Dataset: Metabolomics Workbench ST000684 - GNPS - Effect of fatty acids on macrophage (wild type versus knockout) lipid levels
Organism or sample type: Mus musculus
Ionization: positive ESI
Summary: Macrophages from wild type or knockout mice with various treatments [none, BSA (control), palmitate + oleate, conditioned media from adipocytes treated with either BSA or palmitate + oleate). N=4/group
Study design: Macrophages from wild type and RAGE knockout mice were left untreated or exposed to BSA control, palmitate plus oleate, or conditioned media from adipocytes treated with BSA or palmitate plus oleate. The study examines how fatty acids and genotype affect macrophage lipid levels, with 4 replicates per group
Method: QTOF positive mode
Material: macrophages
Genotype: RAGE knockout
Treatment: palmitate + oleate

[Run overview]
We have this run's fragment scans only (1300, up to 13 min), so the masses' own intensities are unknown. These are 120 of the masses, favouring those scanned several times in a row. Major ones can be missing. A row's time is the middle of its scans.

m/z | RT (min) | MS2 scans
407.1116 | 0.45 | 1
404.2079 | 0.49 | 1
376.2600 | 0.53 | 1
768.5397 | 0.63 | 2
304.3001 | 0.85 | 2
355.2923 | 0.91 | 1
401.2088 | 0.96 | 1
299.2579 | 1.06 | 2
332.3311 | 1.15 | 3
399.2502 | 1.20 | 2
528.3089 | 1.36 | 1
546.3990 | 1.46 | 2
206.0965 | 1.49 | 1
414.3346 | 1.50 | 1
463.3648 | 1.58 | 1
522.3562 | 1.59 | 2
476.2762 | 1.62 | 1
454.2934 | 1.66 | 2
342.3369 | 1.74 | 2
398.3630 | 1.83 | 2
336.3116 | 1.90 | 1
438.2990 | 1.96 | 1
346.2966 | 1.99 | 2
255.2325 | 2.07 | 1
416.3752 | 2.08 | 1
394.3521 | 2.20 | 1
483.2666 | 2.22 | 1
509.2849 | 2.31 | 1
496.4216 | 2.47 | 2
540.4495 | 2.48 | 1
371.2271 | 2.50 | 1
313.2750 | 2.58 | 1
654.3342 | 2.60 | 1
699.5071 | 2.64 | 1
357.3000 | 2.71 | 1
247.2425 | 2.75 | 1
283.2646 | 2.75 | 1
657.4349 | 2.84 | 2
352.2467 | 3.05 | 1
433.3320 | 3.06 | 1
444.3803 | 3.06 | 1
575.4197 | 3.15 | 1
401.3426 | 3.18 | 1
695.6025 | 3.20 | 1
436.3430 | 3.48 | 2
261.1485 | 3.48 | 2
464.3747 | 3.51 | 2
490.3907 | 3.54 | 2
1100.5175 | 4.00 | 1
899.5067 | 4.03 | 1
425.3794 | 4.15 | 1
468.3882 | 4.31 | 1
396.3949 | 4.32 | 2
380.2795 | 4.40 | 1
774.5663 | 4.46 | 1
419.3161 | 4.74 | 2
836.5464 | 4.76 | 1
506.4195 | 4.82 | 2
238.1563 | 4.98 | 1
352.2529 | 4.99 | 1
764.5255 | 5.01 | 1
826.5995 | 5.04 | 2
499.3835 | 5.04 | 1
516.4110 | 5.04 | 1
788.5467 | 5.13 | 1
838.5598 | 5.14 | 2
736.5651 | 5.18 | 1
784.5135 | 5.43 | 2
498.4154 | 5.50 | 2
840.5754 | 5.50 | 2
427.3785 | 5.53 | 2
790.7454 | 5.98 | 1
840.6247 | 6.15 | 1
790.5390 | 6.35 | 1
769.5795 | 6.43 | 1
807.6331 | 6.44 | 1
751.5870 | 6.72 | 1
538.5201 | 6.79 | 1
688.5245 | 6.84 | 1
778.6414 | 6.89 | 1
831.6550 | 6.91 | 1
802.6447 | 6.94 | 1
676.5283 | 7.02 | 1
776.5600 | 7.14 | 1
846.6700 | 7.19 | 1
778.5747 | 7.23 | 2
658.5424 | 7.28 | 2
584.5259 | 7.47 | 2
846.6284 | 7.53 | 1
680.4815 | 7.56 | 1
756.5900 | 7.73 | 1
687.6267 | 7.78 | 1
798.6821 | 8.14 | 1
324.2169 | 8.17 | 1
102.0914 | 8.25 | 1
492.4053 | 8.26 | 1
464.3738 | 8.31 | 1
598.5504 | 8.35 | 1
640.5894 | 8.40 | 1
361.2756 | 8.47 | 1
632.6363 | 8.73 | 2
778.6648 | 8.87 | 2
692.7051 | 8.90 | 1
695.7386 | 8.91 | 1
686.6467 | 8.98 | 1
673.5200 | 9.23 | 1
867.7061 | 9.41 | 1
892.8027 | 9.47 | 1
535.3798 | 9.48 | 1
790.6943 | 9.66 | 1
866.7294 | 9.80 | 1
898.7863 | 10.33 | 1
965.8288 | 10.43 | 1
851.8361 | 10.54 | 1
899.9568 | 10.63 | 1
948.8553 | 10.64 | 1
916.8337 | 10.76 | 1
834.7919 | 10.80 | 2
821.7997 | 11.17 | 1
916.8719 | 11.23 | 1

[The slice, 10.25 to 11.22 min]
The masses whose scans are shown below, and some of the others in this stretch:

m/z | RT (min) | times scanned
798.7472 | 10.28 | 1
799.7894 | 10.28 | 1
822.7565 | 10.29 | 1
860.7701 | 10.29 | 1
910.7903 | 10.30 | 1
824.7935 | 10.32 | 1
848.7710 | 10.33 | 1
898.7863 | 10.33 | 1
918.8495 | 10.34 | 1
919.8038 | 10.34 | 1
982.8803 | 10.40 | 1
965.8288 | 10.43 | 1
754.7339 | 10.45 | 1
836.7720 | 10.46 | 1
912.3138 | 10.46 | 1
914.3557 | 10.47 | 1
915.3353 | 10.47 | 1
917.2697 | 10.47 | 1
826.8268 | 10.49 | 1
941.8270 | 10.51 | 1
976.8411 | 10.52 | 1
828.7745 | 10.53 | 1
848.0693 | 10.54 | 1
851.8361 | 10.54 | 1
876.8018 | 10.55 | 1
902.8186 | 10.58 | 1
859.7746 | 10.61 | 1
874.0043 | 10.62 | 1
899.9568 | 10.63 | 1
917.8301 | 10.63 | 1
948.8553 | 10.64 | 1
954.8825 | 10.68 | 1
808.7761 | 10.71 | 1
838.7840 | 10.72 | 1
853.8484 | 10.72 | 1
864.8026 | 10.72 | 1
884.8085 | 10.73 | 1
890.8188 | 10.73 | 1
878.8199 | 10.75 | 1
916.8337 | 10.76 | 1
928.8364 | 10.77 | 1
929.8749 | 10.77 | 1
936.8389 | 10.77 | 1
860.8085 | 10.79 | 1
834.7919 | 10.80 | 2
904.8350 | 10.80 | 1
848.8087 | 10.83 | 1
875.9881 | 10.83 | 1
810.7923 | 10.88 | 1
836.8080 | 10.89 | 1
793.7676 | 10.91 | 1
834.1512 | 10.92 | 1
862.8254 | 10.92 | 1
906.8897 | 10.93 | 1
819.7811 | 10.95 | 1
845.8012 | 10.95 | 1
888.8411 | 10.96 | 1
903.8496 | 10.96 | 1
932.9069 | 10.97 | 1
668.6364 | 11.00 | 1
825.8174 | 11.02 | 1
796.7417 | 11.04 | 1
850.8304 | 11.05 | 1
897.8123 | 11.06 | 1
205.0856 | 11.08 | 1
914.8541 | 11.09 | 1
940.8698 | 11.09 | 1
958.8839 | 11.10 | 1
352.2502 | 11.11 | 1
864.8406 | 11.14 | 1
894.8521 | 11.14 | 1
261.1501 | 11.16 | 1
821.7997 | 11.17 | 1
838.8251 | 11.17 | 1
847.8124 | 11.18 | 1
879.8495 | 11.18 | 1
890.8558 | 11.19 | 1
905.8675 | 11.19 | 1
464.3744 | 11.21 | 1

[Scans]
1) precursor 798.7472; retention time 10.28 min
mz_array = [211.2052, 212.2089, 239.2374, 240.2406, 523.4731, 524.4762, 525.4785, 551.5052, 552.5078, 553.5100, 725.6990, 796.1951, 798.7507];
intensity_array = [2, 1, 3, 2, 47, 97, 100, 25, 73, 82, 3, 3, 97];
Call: The ion is C49H98NO6+. What was isolated is the M+2 isotope of that ion.

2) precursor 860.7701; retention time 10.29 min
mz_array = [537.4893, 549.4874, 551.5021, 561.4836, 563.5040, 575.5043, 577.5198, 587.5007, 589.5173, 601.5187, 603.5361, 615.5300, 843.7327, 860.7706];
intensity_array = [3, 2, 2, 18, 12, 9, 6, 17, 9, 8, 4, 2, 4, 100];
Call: The ion is C54H102NO6+.
Fragment ions: 537.4893 C34H65O4+; 549.4874 C35H65O4+; 551.5021 C35H67O4+; 563.5040 C36H67O4+; 575.5043 C37H67O4+; 577.5198 C37H69O4+; 587.5007 C38H67O4+; 589.5173 C38H69O4+; 601.5187 C39H69O4+; 603.5361 C39H71O4+; 860.7706 C54H102NO6+ precursor

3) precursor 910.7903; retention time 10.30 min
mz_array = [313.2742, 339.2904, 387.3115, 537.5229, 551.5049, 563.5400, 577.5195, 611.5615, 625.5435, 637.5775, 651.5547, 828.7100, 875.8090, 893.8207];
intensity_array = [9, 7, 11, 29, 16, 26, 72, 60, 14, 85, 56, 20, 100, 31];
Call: Ion formula probably C58H104NO6+.
Fragment ions: 313.2742 C19H37O3+; 339.2904 C21H39O3+; 387.3115 C22H43O5+; 537.5229 C35H69O3+; 551.5049 C35H67O4+; 563.5400 C37H71O3+; 577.5195 C37H69O4+; 611.5615 C38H75O5+; 625.5435 C41H71NO3+•; 637.5775 C40H77O5+; 651.5547 C40H75O6+; 828.7100 C52H94NO6+ loss of C6H10

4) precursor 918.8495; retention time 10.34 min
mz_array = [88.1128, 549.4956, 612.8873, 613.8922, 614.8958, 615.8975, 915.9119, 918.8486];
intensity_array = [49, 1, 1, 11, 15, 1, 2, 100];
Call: Ion formula probably C58H112NO6+.

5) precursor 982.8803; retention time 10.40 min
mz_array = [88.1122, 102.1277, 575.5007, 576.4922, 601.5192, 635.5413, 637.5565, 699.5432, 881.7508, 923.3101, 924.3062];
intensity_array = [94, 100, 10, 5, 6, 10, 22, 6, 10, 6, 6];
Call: Ion formula probably C63H116NO6+.
Fragment ions: 575.5007 C37H67O4+; 601.5192 C39H69O4+; 637.5565 C43H73O3+

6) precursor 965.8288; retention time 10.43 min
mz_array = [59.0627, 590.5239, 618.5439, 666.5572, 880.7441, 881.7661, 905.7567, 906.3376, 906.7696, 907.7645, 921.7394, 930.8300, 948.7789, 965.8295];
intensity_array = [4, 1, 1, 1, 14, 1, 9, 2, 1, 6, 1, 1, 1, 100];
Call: Ion formula probably C61H109N2O6+. This ion alone may not settle the call.

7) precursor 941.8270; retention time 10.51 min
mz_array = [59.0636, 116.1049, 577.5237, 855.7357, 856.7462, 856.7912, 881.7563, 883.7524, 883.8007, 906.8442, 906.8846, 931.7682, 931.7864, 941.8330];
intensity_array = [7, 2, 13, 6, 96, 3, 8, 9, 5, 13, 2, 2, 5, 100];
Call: Ion formula probably C59H109N2O6+. This ion alone may not settle the call.
Fragment ions: 577.5237 C40H67NO+•; 856.7462 C55H100O6+•; 881.7563 C57H101O6+ loss of C2H8N2; 883.7524 C55H99N2O6+ loss of C4H10; 941.8330 C59H109N2O6+ precursor

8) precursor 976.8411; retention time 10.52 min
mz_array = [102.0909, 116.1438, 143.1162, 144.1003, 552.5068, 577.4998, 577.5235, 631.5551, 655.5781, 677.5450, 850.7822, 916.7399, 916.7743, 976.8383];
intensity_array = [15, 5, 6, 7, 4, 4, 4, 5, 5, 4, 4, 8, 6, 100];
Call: Low-mass fragments fit 116.1438 C7H18N+.

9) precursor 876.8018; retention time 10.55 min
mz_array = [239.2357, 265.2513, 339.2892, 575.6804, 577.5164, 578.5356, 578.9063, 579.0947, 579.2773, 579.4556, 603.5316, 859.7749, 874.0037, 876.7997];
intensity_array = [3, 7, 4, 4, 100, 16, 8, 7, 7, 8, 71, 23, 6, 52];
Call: Lipid: TG 52:2 (C55H102O6, [M+NH4]+).
Fragment ions: 265.2513 C18H33O+; 339.2892 C21H39O3+; 577.5164 C37H69O4+; 603.5316 C39H71O4+; 859.7749 C55H103O6+ loss of NH3; 876.7997 C55H106NO6+ precursor

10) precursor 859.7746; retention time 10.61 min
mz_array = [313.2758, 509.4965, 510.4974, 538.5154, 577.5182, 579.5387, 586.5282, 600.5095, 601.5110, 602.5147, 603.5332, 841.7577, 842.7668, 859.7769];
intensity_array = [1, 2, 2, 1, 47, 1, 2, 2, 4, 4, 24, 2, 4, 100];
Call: Appears at about the same time as scan 9, and the two masses fit one molecule, C55H102O6, as [M+NH4]+ there and [M+H]+ here. The ion is then C55H103O6+.
Fragment ions: 577.5182 C37H69O4+; 603.5332 C39H71O4+; 859.7769 C55H103O6+ precursor

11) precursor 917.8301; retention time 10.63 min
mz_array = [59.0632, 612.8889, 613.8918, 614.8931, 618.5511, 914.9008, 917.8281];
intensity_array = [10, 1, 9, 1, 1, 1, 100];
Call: Ion formula probably C57H109N2O6+. This ion alone may not settle the call.

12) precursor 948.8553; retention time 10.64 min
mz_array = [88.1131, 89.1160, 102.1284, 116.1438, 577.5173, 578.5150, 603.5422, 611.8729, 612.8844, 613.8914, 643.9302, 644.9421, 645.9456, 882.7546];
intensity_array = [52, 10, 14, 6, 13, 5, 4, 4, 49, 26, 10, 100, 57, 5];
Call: Low-mass fragments fit 116.1438 C7H18N+, 102.1284 C6H16N+.

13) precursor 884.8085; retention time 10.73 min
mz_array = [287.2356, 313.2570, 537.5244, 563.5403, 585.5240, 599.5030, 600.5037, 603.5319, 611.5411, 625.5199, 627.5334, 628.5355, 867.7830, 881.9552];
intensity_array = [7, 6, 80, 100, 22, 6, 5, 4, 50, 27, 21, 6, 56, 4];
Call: C57H106NO5+; most likely C57H102O5 as [M+NH4]+. No structure assigned. Class: Glycerolipids.
Fragment ions: 287.2356 C20H31O+; 537.5244 C35H69O3+; 563.5403 C37H71O3+; 585.5240 C39H69O3+; 599.5030 C39H67O4+; 611.5411 C41H71O3+; 627.5334 C41H71O4+; 867.7830 C57H103O5+ loss of NH3

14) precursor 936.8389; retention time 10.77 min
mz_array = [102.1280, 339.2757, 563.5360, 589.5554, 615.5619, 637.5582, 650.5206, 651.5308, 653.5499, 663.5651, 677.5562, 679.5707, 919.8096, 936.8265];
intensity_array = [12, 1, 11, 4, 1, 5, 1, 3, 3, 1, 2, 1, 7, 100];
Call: Ion formula probably C61H110NO5+.
Fragment ions: 589.5554 C39H73O3+; 637.5582 C43H73O3+; 651.5308 C43H71O4+; 653.5499 C43H73O4+; 919.8096 C61H107O5+ loss of NH3; 936.8265 C61H110NO5+ precursor

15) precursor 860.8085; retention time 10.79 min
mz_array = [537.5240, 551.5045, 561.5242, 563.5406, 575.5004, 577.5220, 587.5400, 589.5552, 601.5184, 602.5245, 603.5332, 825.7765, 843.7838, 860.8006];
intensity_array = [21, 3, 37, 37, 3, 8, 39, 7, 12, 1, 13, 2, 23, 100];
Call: C55H106NO5+; most likely C55H102O5 as [M+NH4]+. No structure assigned.
Fragment ions: 537.5240 C35H69O3+; 551.5045 C35H67O4+; 561.5242 C37H69O3+; 563.5406 C37H71O3+; 575.5004 C37H67O4+; 587.5400 C39H71O3+; 589.5552 C39H73O3+; 603.5332 C39H71O4+; 843.7838 C55H103O5+ loss of NH3; 860.8006 C55H106NO5+ precursor

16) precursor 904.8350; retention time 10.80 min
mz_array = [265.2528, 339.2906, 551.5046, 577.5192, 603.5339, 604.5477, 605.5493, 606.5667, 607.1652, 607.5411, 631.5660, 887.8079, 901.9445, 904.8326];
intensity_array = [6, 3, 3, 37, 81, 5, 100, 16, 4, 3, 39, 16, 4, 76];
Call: [M+NH4]+ of TG 54:2, C57H106O6 (rule-based lipid annotation).
Fragment ions: 265.2528 C18H33O+; 577.5192 C37H69O4+; 603.5339 C39H71O4+; 604.5477 C35H74NO6+; 605.5493 C39H73O4+; 631.5660 C41H75O4+; 887.8079 C57H107O6+ loss of NH3; 904.8326 C57H110NO6+ precursor

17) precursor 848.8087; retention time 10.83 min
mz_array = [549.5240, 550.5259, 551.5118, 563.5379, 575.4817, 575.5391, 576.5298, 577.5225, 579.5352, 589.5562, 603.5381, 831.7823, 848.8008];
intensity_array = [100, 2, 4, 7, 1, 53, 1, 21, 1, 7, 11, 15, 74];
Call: C54H106NO5+; most likely C54H102O5 as [M+NH4]+. No structure assigned.
Fragment ions: 549.5240 C36H69O3+; 563.5379 C37H71O3+; 575.5391 C38H71O3+; 589.5562 C39H73O3+; 831.7823 C54H103O5+ loss of NH3; 848.8008 C54H106NO5+ precursor

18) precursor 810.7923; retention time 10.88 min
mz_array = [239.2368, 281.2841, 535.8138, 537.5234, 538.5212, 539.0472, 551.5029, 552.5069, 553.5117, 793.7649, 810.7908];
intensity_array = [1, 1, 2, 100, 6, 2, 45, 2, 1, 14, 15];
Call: Ion formula probably C51H104NO5+.
Fragment ions: 537.5234 C35H69O3+; 538.5212 C34H68NO3+; 793.7649 C51H101O5+ loss of NH3; 810.7908 C51H104NO5+ precursor

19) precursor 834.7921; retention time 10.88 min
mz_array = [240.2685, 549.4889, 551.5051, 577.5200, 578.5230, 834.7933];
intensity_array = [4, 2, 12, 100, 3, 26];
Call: Ion formula probably C53H104NO5+.
Fragment ions: 240.2685 C16H34N+; 551.5051 C35H67O4+; 577.5200 C37H69O4+; 834.7933 C53H104NO5+ precursor

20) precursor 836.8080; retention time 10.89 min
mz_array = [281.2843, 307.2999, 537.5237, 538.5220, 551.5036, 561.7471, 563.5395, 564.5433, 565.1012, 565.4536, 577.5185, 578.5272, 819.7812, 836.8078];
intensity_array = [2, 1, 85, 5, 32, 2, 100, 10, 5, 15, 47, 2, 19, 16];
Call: Ion formula probably C53H106NO5+.
Fragment ions: 537.5237 C35H69O3+; 538.5220 C34H68NO3+; 551.5036 C35H67O4+; 563.5395 C37H71O3+; 819.7812 C53H103O5+ loss of NH3; 836.8078 C53H106NO5+ precursor

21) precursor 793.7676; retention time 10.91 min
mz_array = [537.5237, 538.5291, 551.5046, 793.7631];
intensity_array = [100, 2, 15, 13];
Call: C51H101O5+; most likely C51H100O5 as [M+H]+. No structure assigned. Class: Glycerolipids.
Fragment ions: 537.5237 C35H69O3+; 551.5046 C35H67O4+; 793.7631 C51H101O5+ precursor

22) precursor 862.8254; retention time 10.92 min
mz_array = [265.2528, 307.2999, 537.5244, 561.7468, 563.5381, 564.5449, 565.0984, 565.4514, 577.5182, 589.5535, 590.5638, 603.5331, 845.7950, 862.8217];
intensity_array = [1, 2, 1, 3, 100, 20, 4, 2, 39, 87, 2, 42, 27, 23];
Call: Ion formula probably C55H108NO5+.
Fragment ions: 563.5381 C37H71O3+; 577.5182 C37H69O4+; 589.5535 C39H73O3+; 845.7950 C55H105O5+ loss of NH3; 862.8217 C55H108NO5+ precursor

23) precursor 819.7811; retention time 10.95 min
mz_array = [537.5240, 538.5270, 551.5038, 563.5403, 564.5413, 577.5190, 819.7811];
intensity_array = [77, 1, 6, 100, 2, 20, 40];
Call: C53H103O5+; most likely C53H102O5 as [M+H]+. No structure assigned.
Fragment ions: 537.5240 C35H69O3+; 551.5038 C35H67O4+; 563.5403 C37H71O3+; 577.5190 C37H69O4+; 819.7811 C53H103O5+ precursor

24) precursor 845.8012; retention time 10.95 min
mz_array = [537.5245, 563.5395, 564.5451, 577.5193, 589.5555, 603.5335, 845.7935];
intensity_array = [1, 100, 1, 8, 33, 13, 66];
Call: Ion formula probably C55H105O5+.
Fragment ions: 563.5395 C37H71O3+; 577.5193 C37H69O4+; 589.5555 C39H73O3+; 603.5335 C39H71O4+; 845.7935 C55H105O5+ precursor

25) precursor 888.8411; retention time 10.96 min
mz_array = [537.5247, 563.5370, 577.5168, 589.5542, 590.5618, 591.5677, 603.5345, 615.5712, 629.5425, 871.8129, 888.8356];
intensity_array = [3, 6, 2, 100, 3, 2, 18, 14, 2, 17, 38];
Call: C57H110NO5+; most likely C57H106O5 as [M+NH4]+. No structure assigned.
Fragment ions: 563.5370 C37H71O3+; 589.5542 C39H73O3+; 603.5345 C39H71O4+; 615.5712 C41H75O3+; 871.8129 C57H107O5+ loss of NH3; 888.8356 C57H110NO5+ precursor

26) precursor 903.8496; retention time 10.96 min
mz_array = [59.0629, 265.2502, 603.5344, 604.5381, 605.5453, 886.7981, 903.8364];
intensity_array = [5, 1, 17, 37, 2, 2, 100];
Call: Ion formula probably C57H111N2O5+. This ion alone may not settle the call.

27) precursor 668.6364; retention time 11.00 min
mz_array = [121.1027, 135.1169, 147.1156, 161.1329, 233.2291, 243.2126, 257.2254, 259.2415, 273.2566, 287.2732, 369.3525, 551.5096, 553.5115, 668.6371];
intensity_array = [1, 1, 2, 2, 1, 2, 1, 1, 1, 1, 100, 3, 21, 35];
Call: [M+NH4]+ of CE 18:1, C45H78O2 (rule-based lipid annotation).
Fragment ions: 369.3525 C27H45+; 668.6371 C45H82NO2+ precursor

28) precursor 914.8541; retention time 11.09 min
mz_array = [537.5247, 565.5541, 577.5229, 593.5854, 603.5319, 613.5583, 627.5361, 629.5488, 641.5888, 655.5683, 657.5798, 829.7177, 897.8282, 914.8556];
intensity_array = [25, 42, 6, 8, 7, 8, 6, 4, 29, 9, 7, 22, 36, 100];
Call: Ion formula probably C59H112NO5+.
Fragment ions: 537.5247 C35H69O3+; 565.5541 C37H73O3+; 593.5854 C39H77O3+; 603.5319 C39H71O4+; 613.5583 C41H73O3+; 629.5488 C41H73O4+; 641.5888 C43H77O3+; 657.5798 C43H77O4+; 897.8282 C59H109O5+ loss of NH3; 914.8556 C59H112NO5+ precursor

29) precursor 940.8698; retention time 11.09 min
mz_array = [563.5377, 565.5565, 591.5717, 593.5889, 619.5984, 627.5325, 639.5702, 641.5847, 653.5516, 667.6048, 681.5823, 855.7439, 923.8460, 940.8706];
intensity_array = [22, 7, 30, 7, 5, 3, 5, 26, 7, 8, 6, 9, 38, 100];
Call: Ion formula probably C61H114NO5+.
Fragment ions: 563.5377 C37H71O3+; 565.5565 C37H73O3+; 591.5717 C39H75O3+; 619.5984 C41H79O3+; 627.5325 C41H71O4+; 639.5702 C43H75O3+; 641.5847 C43H77O3+; 667.6048 C45H79O3+; 923.8460 C61H111O5+ loss of NH3; 940.8706 C61H114NO5+ precursor

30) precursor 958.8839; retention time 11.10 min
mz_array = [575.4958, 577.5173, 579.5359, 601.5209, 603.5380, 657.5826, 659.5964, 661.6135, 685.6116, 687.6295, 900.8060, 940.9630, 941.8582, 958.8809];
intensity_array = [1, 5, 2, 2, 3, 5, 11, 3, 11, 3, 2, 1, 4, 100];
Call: Lipid: TG 58:3 (C61H112O6, [M+NH4]+). Only the total of carbons and double bonds is known.
Fragment ions: 577.5173 C37H69O4+; 579.5359 C37H71O4+; 601.5209 C39H69O4+; 657.5826 C43H77O4+; 659.5964 C43H79O4+; 661.6135 C43H81O4+; 685.6116 C45H81O4+; 687.6295 C45H83O4+; 900.8060 C57H106NO6+ loss of C4H10; 958.8809 C61H116NO6+ precursor

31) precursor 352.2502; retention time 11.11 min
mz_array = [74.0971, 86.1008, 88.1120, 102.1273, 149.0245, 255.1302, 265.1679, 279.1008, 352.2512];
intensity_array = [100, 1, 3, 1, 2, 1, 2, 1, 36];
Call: The ion is C20H34NO4+.
Fragment ions: 74.0971 C4H12N+; 352.2512 C20H34NO4+ precursor

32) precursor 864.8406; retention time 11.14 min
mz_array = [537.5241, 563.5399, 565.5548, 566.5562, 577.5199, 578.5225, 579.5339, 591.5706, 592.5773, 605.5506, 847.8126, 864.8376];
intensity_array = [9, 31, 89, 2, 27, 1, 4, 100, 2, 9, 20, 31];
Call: Ion formula probably C55H110NO5+.
Fragment ions: 537.5241 C35H69O3+; 563.5399 C37H71O3+; 565.5548 C37H73O3+; 579.5339 C37H71O4+; 591.5706 C39H75O3+; 847.8126 C55H107O5+ loss of NH3; 864.8376 C55H110NO5+ precursor

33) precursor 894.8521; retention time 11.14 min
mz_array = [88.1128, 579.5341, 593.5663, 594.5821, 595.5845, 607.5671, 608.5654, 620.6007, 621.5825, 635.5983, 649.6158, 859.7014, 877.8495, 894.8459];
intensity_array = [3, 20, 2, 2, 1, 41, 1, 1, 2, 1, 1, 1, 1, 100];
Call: Lipid: TG 53:0 (C56H108O6, [M+NH4]+).
Fragment ions: 88.1128 C5H14N+; 579.5341 C37H71O4+; 594.5821 C38H76NO3+; 607.5671 C39H75O4+; 621.5825 C40H77O4+; 894.8459 C56H112NO6+ precursor

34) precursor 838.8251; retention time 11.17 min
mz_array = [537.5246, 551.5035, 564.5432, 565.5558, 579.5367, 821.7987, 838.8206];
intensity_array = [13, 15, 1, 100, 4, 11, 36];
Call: Ion formula probably C53H108NO5+.
Fragment ions: 537.5246 C35H69O3+; 565.5558 C37H73O3+; 821.7987 C53H105O5+ loss of NH3; 838.8206 C53H108NO5+ precursor

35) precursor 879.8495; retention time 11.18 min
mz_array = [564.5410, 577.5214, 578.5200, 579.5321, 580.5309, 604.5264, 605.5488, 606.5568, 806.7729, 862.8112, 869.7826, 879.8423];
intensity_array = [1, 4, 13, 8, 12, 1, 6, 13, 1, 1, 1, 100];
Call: The ion is C55H111N2O5+. This ion alone may not settle the call.
Fragment ions: 579.5321 C37H71O4+; 580.5309 C36H70NO4+; 879.8423 C55H111N2O5+ precursor

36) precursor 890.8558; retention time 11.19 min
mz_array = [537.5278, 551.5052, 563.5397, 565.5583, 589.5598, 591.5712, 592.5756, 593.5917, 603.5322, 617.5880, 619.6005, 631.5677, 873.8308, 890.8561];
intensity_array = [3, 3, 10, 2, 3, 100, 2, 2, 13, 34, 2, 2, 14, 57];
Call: Ion formula probably C57H112NO5+.
Fragment ions: 563.5397 C37H71O3+; 591.5712 C39H75O3+; 617.5880 C41H77O3+; 873.8308 C57H109O5+ loss of NH3; 890.8561 C57H112NO5+ precursor

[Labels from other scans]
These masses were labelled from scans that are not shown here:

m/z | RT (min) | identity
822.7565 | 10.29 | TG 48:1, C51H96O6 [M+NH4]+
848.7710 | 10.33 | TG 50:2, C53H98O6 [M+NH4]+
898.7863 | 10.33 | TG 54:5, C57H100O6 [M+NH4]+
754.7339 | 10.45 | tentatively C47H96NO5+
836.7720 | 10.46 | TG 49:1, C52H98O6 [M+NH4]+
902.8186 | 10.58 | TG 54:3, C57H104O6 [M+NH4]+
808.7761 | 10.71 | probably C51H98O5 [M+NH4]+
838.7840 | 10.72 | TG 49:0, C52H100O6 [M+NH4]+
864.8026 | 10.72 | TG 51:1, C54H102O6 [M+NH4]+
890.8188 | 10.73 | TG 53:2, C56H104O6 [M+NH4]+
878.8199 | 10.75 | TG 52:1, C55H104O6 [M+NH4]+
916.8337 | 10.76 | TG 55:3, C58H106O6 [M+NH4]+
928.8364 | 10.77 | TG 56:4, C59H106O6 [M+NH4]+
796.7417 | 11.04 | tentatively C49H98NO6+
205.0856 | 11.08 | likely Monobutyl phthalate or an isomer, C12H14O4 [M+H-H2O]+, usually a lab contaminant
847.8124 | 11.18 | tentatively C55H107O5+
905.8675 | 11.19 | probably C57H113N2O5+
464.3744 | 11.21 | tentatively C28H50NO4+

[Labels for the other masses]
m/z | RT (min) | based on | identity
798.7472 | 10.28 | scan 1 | perhaps an isotope peak of C49H98NO6+
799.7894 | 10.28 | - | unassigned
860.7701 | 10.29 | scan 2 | C54H102NO6+
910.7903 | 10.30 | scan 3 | tentatively C58H104NO6+
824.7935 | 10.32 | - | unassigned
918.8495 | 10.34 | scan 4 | tentatively C58H112NO6+
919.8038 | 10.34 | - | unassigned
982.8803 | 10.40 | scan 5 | tentatively C63H116NO6+
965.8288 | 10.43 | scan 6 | tentatively C61H109N2O6+
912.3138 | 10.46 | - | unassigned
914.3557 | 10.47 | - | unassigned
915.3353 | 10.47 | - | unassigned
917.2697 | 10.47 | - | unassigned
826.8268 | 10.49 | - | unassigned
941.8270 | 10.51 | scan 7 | tentatively C59H109N2O6+
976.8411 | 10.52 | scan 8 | unassigned
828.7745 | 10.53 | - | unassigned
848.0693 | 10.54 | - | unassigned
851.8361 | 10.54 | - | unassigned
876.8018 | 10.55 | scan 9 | TG 52:2, C55H102O6 [M+NH4]+
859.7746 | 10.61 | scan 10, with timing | probably [M+H]+ of the molecule that gives 876.8018 (TG 52:2)
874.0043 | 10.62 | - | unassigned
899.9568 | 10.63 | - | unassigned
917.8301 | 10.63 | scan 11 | tentatively C57H109N2O6+
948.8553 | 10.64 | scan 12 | unassigned
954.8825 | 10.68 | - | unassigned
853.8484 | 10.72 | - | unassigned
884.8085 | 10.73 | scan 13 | probably C57H102O5 [M+NH4]+
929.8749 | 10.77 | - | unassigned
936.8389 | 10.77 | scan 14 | tentatively C61H110NO5+
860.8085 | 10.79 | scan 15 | probably C55H102O5 [M+NH4]+
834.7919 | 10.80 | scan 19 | tentatively C53H104NO5+
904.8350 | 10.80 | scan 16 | TG 54:2, C57H106O6 [M+NH4]+
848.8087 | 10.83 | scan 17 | probably C54H102O5 [M+NH4]+
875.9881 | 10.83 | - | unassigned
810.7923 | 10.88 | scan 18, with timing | probably [M+NH4]+ of the molecule that gives 793.7676 (C51H100O5)
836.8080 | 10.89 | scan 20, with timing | probably [M+NH4]+ of the molecule that gives 819.7811 (C53H102O5)
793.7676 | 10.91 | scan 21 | probably C51H100O5 [M+H]+
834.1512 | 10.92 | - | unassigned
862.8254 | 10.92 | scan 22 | tentatively C55H108NO5+
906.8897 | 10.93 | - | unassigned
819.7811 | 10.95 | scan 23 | probably C53H102O5 [M+H]+
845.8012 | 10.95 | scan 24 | tentatively C55H105O5+
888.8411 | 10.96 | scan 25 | probably C57H106O5 [M+NH4]+
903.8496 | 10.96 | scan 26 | tentatively C57H111N2O5+
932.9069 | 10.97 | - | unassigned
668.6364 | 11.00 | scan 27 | CE 18:1, C45H78O2 [M+NH4]+
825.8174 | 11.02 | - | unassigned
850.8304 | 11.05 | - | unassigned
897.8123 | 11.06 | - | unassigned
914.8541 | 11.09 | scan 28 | tentatively C59H112NO5+
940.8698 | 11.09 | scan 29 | tentatively C61H114NO5+
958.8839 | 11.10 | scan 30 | TG 58:3, C61H112O6 [M+NH4]+
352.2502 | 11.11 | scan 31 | C20H34NO4+
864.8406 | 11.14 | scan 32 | tentatively C55H110NO5+
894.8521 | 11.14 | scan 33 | TG 53:0, C56H108O6 [M+NH4]+
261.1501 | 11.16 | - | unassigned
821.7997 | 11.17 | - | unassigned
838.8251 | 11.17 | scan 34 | tentatively C53H108NO5+
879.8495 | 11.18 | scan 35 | probably C55H111N2O5+
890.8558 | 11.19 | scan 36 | tentatively C57H112NO5+

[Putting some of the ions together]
- At 10.55 min, 2 masses probably come from one molecule, TG 52:2 (C55H102O6): 876.8018 [M+NH4]+ and 859.7746 [M+H]+.
- At 10.91 min, 2 masses probably come from one molecule, C51H100O5: 793.7676 [M+H]+ and 810.7923 [M+NH4]+.
- At 10.95 min, 2 masses probably come from one molecule, C53H102O5: 819.7811 [M+H]+ and 836.8080 [M+NH4]+.